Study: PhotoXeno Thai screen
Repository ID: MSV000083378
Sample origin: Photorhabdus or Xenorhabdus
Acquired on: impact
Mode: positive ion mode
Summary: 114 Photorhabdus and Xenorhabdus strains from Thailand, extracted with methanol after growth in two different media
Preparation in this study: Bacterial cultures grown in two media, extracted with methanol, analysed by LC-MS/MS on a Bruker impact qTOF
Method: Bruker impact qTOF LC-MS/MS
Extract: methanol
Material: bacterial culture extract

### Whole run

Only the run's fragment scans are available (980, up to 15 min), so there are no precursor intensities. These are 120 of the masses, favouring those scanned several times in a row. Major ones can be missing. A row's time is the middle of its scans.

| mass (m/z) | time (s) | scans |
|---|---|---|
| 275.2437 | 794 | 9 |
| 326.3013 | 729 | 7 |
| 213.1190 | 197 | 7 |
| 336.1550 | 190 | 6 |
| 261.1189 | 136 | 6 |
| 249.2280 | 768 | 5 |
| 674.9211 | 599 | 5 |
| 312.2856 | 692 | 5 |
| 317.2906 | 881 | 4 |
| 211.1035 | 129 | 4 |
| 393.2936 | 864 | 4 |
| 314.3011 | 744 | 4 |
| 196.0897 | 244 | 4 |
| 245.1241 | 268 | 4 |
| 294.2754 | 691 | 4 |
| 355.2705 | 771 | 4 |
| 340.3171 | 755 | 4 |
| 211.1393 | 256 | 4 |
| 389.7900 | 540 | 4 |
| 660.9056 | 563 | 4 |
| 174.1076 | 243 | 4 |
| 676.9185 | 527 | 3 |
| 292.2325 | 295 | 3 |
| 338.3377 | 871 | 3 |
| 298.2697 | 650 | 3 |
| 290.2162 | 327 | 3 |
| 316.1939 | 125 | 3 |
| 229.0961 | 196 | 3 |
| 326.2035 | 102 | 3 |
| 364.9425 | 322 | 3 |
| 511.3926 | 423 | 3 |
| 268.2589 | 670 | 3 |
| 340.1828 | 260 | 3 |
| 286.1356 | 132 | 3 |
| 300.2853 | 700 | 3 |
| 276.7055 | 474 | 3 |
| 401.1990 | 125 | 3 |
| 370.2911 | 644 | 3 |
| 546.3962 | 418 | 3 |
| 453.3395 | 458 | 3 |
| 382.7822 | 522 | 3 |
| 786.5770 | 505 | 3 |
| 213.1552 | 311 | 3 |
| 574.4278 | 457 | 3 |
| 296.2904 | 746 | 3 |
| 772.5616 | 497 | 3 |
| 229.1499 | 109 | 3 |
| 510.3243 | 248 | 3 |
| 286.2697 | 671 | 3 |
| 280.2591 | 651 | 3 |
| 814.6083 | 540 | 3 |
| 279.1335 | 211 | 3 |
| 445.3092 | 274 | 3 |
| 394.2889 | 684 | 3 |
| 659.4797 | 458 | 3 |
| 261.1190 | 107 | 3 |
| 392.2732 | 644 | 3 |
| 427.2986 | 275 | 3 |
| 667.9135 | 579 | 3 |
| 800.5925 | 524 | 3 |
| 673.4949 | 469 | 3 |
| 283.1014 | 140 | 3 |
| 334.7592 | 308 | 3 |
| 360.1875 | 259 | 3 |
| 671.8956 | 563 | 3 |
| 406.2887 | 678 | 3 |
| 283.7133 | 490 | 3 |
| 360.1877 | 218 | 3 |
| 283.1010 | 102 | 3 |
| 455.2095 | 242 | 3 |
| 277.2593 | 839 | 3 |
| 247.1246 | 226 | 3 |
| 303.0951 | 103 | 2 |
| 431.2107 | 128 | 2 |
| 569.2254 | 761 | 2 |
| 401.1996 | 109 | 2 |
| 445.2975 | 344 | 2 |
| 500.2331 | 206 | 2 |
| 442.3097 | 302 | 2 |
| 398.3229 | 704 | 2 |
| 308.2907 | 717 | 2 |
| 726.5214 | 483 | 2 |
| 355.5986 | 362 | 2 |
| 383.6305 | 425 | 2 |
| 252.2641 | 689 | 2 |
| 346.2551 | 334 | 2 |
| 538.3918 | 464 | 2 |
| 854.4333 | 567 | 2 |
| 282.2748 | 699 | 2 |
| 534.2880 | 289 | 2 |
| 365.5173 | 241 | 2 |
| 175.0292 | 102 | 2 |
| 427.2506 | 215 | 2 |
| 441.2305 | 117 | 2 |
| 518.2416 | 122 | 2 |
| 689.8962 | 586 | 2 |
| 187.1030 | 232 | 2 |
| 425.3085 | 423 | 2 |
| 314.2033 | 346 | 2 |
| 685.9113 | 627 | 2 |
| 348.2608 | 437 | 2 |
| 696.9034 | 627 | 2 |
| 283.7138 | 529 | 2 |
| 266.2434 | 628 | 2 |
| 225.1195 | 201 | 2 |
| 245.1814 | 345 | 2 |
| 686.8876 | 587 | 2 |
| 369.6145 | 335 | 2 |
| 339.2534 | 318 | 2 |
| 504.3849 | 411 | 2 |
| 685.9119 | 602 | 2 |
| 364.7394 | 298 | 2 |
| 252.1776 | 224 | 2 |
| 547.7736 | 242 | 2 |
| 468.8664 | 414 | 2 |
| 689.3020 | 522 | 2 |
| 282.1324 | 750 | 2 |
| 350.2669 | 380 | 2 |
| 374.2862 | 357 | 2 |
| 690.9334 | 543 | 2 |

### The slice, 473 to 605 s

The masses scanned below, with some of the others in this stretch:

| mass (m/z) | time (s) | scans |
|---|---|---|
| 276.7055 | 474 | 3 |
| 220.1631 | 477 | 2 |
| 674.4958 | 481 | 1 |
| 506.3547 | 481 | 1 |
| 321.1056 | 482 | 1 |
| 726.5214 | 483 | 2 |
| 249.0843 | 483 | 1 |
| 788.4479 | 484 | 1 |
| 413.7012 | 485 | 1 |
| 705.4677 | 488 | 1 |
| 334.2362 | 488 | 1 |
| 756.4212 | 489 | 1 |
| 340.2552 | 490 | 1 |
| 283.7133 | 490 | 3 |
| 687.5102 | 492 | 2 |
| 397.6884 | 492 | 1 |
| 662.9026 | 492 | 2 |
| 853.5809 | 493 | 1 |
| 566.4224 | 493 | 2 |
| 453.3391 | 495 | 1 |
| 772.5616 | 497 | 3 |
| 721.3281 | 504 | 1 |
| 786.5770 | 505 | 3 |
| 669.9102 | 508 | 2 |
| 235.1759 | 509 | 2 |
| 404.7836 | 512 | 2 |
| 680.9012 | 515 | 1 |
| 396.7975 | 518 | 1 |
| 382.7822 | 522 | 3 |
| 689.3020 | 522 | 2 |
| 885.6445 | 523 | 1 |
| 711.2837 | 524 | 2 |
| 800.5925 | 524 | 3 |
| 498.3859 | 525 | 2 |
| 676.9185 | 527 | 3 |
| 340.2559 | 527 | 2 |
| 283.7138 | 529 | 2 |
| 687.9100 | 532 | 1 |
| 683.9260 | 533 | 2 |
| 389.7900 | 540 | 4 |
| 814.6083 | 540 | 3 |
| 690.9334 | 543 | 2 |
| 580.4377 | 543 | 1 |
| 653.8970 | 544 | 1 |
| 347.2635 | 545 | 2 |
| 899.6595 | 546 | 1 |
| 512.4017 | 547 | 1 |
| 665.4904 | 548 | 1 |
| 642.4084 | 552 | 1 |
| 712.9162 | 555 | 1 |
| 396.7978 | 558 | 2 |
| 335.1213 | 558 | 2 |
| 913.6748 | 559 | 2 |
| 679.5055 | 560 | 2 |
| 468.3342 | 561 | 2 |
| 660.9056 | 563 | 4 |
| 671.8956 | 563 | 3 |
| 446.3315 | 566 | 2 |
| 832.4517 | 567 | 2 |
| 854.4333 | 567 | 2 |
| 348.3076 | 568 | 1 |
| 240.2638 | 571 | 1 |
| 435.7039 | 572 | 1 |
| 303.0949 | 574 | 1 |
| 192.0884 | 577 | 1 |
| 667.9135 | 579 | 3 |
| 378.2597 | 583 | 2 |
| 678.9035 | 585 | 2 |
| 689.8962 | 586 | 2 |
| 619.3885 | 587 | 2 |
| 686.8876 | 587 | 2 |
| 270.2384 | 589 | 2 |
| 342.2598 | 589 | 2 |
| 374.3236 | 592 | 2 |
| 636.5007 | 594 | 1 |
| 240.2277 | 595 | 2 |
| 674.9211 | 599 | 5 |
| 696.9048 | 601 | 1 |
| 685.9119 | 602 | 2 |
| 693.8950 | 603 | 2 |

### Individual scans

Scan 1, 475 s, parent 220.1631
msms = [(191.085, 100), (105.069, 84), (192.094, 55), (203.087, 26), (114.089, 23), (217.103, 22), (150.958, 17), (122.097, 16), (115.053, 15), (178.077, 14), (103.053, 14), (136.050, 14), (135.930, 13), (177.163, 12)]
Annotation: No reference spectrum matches. Formula: undetermined.

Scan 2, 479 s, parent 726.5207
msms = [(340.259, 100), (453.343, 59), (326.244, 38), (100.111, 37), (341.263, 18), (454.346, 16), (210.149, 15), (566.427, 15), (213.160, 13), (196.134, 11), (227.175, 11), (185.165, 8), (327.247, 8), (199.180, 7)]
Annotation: C40H68N7O5+; most likely C40H67N7O5 as [M+H]+. No structure assigned. Estimated probability 0.74.
Annotated peaks: 227.175 C12H23N2O2+; 213.160 C11H21N2O2+; 210.149 C12H20NO2+; 199.180 C11H23N2O+; 196.134 C11H18NO2+; 185.165 C10H21N2O+; 100.111 C6H14N+

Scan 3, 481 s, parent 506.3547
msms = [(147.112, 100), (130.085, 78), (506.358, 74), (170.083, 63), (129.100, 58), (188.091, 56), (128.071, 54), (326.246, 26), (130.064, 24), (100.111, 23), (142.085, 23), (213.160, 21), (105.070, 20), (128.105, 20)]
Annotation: Tentative composition C28H48N3O5+. This scan alone may not settle the call. Estimated probability 0.73.
Annotated peaks: 506.358 C28H48N3O5+ (precursor); 188.091 C8H14NO4+; 147.112 C6H15N2O2+; 142.085 C7H12NO2+; 130.085 C6H12NO2+; 130.064 C9H8N+; 128.105 C7H14NO+; 128.071 C6H10NO2+; 105.070 C8H9+; 100.111 C6H14N+

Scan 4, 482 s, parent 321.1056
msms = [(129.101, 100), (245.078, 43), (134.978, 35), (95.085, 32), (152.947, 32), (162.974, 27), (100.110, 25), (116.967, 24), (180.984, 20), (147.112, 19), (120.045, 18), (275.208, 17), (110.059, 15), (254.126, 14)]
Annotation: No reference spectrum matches. Formula: undetermined. By mass alone: 100.110 C6H14N+.

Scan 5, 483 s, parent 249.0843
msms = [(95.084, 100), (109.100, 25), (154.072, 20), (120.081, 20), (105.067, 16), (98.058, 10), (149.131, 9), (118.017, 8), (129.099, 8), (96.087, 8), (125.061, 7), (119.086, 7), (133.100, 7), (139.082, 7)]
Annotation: Ion C12H13N2O4+; neutral C12H12N2O4, RDBE 8; structure open.
Annotated peaks: 133.100 C10H13+; 120.081 C8H10N+; 119.086 C9H11+; 98.058 C5H8NO+

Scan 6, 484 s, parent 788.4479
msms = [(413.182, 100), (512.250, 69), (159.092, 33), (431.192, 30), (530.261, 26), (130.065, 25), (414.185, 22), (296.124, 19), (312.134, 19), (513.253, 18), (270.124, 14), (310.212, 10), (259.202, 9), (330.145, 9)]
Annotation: C39H62N7O10+; most likely C39H61N7O10 as [M+H]+. No structure assigned. Estimated probability 0.77.
Annotated peaks: 530.261 C26H36N5O7+; 159.092 C10H11N2+; 130.065 C9H8N+

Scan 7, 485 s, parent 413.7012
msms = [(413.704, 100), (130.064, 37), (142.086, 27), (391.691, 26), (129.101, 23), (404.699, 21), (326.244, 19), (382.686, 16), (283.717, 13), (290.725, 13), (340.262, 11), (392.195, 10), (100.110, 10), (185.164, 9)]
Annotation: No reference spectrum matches. Formula: undetermined. By mass alone: 100.110 C6H14N+.

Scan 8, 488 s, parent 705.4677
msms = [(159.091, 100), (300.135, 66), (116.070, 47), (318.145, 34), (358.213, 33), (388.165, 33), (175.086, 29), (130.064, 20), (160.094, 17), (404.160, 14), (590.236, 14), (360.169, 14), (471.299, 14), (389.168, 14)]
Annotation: C37H65N6O5S+; most likely C37H64N6O5S as [M+H]+. No structure assigned. Estimated probability 0.84. Likely class: Carboxylic acids and derivatives. This scan alone may not settle the call.
Annotated peaks: 404.160 C20H26N3O4S+; 175.086 C10H11N2O+; 159.091 C10H11N2+; 130.064 C9H8N+; 116.070 C5H10NO2+

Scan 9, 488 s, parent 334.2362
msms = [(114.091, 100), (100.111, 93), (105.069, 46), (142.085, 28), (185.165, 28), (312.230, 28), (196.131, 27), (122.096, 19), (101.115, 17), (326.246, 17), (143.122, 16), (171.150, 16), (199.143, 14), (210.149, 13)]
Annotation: Tentative composition C20H32NO3+. Estimated probability 0.64.
Annotated peaks: 210.149 C12H20NO2+; 196.131 C11H18NO2+; 142.085 C7H12NO2+; 122.096 C8H12N+; 114.091 C6H12NO+; 105.069 C8H9+; 100.111 C6H14N+

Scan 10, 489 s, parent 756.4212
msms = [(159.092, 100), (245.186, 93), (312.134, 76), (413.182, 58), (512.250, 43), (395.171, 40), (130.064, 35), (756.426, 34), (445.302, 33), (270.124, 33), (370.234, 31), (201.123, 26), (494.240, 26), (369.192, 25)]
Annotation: [M+H]+ of C38H57N7O9; a weak lead is CCC(C)C1NC(=O)C(C(C)C)NC(=O)C(C(C)O)NC(=O)C(Cc2c[nH]c3ccccc23)NC(=O)C(NC(C)=O)C(C)OC(=O)C(CC(C)C)NC1=O or something close to it. Estimated probability 0.52. Likely class: Peptidomimetics.
Annotated peaks: 756.426 C38H58N7O9+ (precursor); 512.250 C26H34N5O6+; 201.123 C9H17N2O3+; 159.092 C10H11N2+; 130.064 C9H8N+
Structure candidates for C38H57N7O9 [M+H]+, most likely first: CCC(C)C1NC(=O)C(C(C)C)NC(=O)C(C(C)O)NC(=O)C(Cc2c[nH]c3ccccc23)NC(=O)C(NC(C)=O)C(C)OC(=O)C(CC(C)C)NC1=O, p=0.38; not listed, p=0.62

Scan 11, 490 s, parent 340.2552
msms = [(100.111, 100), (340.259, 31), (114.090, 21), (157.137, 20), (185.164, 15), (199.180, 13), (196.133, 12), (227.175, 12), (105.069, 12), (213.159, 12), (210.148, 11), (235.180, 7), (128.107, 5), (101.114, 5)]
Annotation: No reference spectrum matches. Formula candidates: C18H34N3O3+ 0.10. By mass alone: 100.111 C6H14N+.

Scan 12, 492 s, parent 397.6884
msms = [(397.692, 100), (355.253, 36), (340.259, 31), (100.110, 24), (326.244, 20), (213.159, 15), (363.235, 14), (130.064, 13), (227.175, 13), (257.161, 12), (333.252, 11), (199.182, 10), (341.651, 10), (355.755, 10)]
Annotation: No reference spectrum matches. Formula: undetermined. By mass alone: 100.110 C6H14N+.

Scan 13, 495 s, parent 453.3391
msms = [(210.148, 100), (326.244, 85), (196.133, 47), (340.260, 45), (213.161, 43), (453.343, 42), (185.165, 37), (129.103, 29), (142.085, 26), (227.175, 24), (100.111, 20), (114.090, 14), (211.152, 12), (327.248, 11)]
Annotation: Tentative composition C24H45N4O4+. Estimated probability 0.55.
Annotated peaks: 453.343 C24H45N4O4+ (precursor); 210.148 C12H20NO2+; 196.133 C11H18NO2+; 185.165 C10H21N2O+; 142.085 C7H12NO2+; 114.090 C6H12NO+; 100.111 C6H14N+

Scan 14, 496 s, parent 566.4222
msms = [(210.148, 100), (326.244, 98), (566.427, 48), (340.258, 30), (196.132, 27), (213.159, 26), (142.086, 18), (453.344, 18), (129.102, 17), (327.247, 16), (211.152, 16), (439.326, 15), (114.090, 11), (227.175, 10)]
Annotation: Tentative composition C30H56N5O5+. Estimated probability 0.61.
Annotated peaks: 566.427 C30H56N5O5+ (precursor); 340.258 C18H34N3O3+; 326.244 C17H32N3O3+; 227.175 C12H23N2O2+; 213.159 C11H21N2O2+; 210.148 C12H20NO2+; 196.132 C11H18NO2+; 142.086 C7H12NO2+; 114.090 C6H12NO+

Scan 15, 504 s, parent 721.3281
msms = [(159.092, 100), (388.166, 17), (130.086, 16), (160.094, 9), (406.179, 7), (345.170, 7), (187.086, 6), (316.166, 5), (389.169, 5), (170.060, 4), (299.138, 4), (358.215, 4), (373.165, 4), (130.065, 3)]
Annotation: C40H45N6O7+; most likely C40H44N6O7 as [M+H]+. No structure assigned. Estimated probability 0.98. Likely class: Carboxylic acids and derivatives.
Annotated peaks: 187.086 C11H11N2O+; 170.060 C11H8NO+; 159.092 C10H11N2+; 130.086 C6H12NO2+

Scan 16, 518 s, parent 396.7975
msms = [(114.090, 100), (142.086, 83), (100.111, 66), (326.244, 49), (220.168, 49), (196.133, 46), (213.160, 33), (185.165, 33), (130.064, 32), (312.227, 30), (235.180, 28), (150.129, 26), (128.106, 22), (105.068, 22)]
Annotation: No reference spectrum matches. Formula: undetermined. By mass alone: 100.111 C6H14N+.

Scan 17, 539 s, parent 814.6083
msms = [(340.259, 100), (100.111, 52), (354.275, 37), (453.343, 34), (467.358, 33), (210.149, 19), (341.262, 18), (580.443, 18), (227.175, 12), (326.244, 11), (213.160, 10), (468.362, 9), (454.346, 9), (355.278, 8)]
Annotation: Tentative composition C45H80N7O6+. Estimated probability 0.54.
Annotated peaks: 227.175 C12H23N2O2+; 213.160 C11H21N2O2+; 210.149 C12H20NO2+; 100.111 C6H14N+

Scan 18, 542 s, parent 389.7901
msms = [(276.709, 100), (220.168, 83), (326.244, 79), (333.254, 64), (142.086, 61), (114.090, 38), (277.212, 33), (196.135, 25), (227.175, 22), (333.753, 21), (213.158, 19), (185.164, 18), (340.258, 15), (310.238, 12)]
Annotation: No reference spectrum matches. Formula: undetermined.

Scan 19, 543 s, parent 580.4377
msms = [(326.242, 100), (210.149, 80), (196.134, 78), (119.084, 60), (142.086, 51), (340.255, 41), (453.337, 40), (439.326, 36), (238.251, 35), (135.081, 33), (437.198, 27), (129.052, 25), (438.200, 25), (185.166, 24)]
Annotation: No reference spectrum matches. Formula: undetermined.

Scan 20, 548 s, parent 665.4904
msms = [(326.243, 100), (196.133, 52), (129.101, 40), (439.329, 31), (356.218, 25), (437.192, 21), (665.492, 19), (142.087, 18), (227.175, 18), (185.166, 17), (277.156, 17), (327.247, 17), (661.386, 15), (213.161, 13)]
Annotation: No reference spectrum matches. Formula: undetermined. By mass alone: 142.087 C7H12NO2+.

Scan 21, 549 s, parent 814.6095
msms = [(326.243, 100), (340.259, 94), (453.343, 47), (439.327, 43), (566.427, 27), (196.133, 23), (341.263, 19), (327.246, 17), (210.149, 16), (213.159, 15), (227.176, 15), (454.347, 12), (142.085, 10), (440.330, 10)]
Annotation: Tentative composition C45H80N7O6+. Estimated probability 0.51.
Annotated peaks: 213.159 C11H21N2O2+; 210.149 C12H20NO2+; 196.133 C11H18NO2+; 142.085 C7H12NO2+

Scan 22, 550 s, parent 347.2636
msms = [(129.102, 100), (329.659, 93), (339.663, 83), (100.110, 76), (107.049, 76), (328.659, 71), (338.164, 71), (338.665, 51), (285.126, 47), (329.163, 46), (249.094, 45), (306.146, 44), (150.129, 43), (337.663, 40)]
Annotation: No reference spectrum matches. Formula: undetermined. By mass alone: 100.110 C6H14N+.

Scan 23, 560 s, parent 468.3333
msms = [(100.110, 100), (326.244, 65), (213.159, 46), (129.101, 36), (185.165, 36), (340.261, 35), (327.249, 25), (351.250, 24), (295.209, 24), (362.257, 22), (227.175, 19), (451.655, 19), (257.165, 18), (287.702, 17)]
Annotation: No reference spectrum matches. Formula: undetermined. By mass alone: 100.110 C6H14N+.

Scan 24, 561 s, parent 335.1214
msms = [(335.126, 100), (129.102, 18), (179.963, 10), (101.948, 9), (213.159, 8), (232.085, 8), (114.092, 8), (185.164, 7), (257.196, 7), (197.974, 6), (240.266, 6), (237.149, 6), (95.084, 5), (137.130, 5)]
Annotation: Tentative composition C16H19N2O6+. This scan alone may not settle the call.

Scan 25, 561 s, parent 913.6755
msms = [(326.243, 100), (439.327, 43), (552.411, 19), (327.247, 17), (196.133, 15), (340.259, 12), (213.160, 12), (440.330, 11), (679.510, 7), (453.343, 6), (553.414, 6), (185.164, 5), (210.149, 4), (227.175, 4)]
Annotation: C50H89N8O7+; most likely C50H88N8O7 as [M+H]+. No structure assigned. This scan alone may not settle the call. Estimated probability 0.72.
Annotated peaks: 213.160 C11H21N2O2+; 196.133 C11H18NO2+; 185.164 C10H21N2O+
Structure candidates for C50H88N8O7 [M+H]+, most likely first: CC(C)C(NC(=O)C(C(C)C)N(C)C)C(=O)N(C)C(C(=O)N(C)C(C(=O)N(C)C(C(=O)N(C)C(C(=O)N(C)C(C(=O)NCCc1ccccc1)C(C)C)C(C)C)C(C)C)C(C)C)C(C)C (in silico), p=0.10; CNC(CC(C)C)C(=O)N(C)C(C(=O)NC(C(=O)N(C)C(C(=O)N(C)C(C(=O)N(C)C(C(=O)N(C)C(C(=O)NCCc1ccccc1)C(C)C)C(C)C)C(C)C)C(C)C)C(C)C)C(C)C, p=0.05; not listed, p=0.85

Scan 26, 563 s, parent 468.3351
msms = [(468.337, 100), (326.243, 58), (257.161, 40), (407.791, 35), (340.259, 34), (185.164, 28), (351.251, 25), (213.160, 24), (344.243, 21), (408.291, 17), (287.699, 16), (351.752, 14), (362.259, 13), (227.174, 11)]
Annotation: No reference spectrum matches. Formula: undetermined.

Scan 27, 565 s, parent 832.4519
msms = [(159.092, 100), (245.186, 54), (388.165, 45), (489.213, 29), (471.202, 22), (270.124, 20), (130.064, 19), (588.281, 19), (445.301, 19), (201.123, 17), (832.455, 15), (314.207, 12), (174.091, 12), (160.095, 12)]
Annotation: Tentative composition C44H62N7O9+. Estimated probability 0.59.
Annotated peaks: 832.455 C44H62N7O9+ (precursor); 201.123 C9H17N2O3+; 174.091 C11H12NO+; 159.092 C10H11N2+; 130.064 C9H8N+

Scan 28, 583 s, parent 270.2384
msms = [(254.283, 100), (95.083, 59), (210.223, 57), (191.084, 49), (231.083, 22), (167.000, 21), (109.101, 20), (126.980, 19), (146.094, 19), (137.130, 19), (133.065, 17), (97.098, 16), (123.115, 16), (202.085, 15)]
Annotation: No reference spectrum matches. Formula: undetermined.

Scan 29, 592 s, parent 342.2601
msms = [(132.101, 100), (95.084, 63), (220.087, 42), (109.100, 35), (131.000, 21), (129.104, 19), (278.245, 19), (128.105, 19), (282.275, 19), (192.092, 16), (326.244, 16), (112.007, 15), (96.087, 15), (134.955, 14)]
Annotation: Tentative composition C19H36NO4+. Estimated probability 0.60.
Annotated peaks: 278.245 C18H32NO+; 132.101 C6H14NO2+; 128.105 C7H14NO+; 109.100 C8H13+; 95.084 C7H11+

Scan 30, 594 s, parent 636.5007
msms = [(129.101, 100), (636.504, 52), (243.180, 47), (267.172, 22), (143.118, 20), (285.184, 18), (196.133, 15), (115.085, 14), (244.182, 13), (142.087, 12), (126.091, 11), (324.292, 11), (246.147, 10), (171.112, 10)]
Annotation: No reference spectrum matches. Formula: undetermined. By mass alone: 142.087 C7H12NO2+, 115.085 C5H11N2O+.

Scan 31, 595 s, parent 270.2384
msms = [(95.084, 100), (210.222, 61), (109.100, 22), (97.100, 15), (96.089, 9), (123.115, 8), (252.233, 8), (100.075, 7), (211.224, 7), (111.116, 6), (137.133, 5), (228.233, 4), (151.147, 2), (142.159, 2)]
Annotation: Tentative composition C16H32NO2+. This scan alone may not settle the call. Estimated probability 0.58.
Annotated peaks: 252.233 C16H30NO+; 210.222 C14H28N+; 137.133 C10H17+; 123.115 C9H15+; 111.116 C8H15+; 109.100 C8H13+; 100.075 C5H10NO+; 97.100 C7H13+; 95.084 C7H11+

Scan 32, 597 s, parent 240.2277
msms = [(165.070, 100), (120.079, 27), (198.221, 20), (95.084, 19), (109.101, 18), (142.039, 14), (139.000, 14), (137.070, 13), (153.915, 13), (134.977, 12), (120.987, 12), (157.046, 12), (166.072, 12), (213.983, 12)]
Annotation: Tentative composition C15H30NO+. This scan alone may not settle the call. Much of the strong signal is not assigned to this ion.

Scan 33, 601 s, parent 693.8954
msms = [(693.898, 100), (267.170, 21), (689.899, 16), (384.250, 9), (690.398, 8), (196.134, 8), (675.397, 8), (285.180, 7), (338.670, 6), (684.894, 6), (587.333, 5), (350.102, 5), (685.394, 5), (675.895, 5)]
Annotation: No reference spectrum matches. Formula: undetermined.

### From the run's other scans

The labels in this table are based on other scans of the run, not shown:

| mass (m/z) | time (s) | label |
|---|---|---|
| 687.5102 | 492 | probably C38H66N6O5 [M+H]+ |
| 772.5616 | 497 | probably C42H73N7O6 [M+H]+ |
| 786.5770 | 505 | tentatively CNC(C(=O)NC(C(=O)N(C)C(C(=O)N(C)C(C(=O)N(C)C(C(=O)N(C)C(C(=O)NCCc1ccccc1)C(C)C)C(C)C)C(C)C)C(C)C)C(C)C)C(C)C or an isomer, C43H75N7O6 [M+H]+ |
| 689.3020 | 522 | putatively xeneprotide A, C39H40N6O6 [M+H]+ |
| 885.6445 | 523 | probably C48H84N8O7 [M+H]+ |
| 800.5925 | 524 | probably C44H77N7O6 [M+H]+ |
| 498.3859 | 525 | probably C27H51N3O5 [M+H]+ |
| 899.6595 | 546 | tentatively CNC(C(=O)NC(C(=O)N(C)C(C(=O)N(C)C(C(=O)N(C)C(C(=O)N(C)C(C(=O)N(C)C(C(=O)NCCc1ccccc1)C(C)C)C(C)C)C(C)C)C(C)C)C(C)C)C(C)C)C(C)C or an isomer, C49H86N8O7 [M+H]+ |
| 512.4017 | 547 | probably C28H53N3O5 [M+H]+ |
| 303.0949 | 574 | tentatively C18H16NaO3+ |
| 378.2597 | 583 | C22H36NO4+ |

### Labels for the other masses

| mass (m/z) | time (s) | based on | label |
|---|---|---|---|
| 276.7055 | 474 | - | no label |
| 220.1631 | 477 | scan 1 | no label |
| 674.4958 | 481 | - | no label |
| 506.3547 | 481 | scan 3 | tentatively C28H48N3O5+ |
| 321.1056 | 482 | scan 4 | no label |
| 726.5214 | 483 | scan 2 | probably C40H67N7O5 [M+H]+ |
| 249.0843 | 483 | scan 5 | C12H13N2O4+ |
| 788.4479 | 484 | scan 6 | probably C39H61N7O10 [M+H]+ |
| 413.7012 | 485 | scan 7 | no label |
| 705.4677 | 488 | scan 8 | probably C37H64N6O5S [M+H]+ |
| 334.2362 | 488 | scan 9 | tentatively C20H32NO3+ |
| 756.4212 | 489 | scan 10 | tentatively CCC(C)C1NC(=O)C(C(C)C)NC(=O)C(C(C)O)NC(=O)C(Cc2c[nH]c3ccccc23)NC(=O)C(NC(C)=O)C(C)OC(=O)C(CC(C)C)NC1=O or an isomer, C38H57N7O9 [M+H]+ |
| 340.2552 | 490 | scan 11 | no label |
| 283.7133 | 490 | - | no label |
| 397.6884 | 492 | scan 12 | no label |
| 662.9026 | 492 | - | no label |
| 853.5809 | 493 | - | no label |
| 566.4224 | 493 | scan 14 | tentatively C30H56N5O5+ |
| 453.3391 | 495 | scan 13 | tentatively C24H45N4O4+ |
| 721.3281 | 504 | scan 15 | probably C40H44N6O7 [M+H]+ |
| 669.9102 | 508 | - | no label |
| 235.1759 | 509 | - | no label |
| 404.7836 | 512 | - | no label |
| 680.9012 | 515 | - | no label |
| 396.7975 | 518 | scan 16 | no label |
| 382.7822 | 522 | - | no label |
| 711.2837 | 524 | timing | probably [M+Na]+ of the molecule that gives 689.3020 (putatively xeneprotide A) |
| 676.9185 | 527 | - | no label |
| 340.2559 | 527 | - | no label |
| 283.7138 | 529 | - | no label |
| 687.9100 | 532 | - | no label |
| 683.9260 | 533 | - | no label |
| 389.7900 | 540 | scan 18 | no label |
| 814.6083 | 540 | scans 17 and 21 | tentatively C45H80N7O6+ |
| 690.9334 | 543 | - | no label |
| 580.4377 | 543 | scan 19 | no label |
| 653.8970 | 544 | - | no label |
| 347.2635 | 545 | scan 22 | no label |
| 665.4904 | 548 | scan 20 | no label |
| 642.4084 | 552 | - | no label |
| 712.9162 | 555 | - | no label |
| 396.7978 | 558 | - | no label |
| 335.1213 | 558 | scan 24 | tentatively C16H19N2O6+ |
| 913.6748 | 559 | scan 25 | probably C50H88N8O7 [M+H]+ |
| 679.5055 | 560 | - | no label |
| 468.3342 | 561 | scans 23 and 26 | no label |
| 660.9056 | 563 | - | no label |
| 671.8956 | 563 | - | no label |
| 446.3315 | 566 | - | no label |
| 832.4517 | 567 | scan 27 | tentatively C44H62N7O9+ |
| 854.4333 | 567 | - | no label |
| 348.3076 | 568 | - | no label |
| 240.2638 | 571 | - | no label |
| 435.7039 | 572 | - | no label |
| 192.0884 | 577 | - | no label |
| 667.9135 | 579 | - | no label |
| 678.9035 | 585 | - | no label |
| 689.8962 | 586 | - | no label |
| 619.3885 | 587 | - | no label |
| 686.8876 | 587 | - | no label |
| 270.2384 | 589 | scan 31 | tentatively C16H32NO2+ |
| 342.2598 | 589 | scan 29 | tentatively C19H36NO4+ |
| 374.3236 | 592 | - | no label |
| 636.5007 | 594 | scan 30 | no label |
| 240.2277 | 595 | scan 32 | tentatively C15H30NO+ (the spectrum may be mixed) |
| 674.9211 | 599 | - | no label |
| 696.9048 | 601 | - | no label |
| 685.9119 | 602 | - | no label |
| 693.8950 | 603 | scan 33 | no label |

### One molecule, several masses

- At 522 s, 2 masses probably come from one molecule, putatively xeneprotide A (C39H40N6O6): 689.3020 [M+H]+ and 711.2837 [M+Na]+.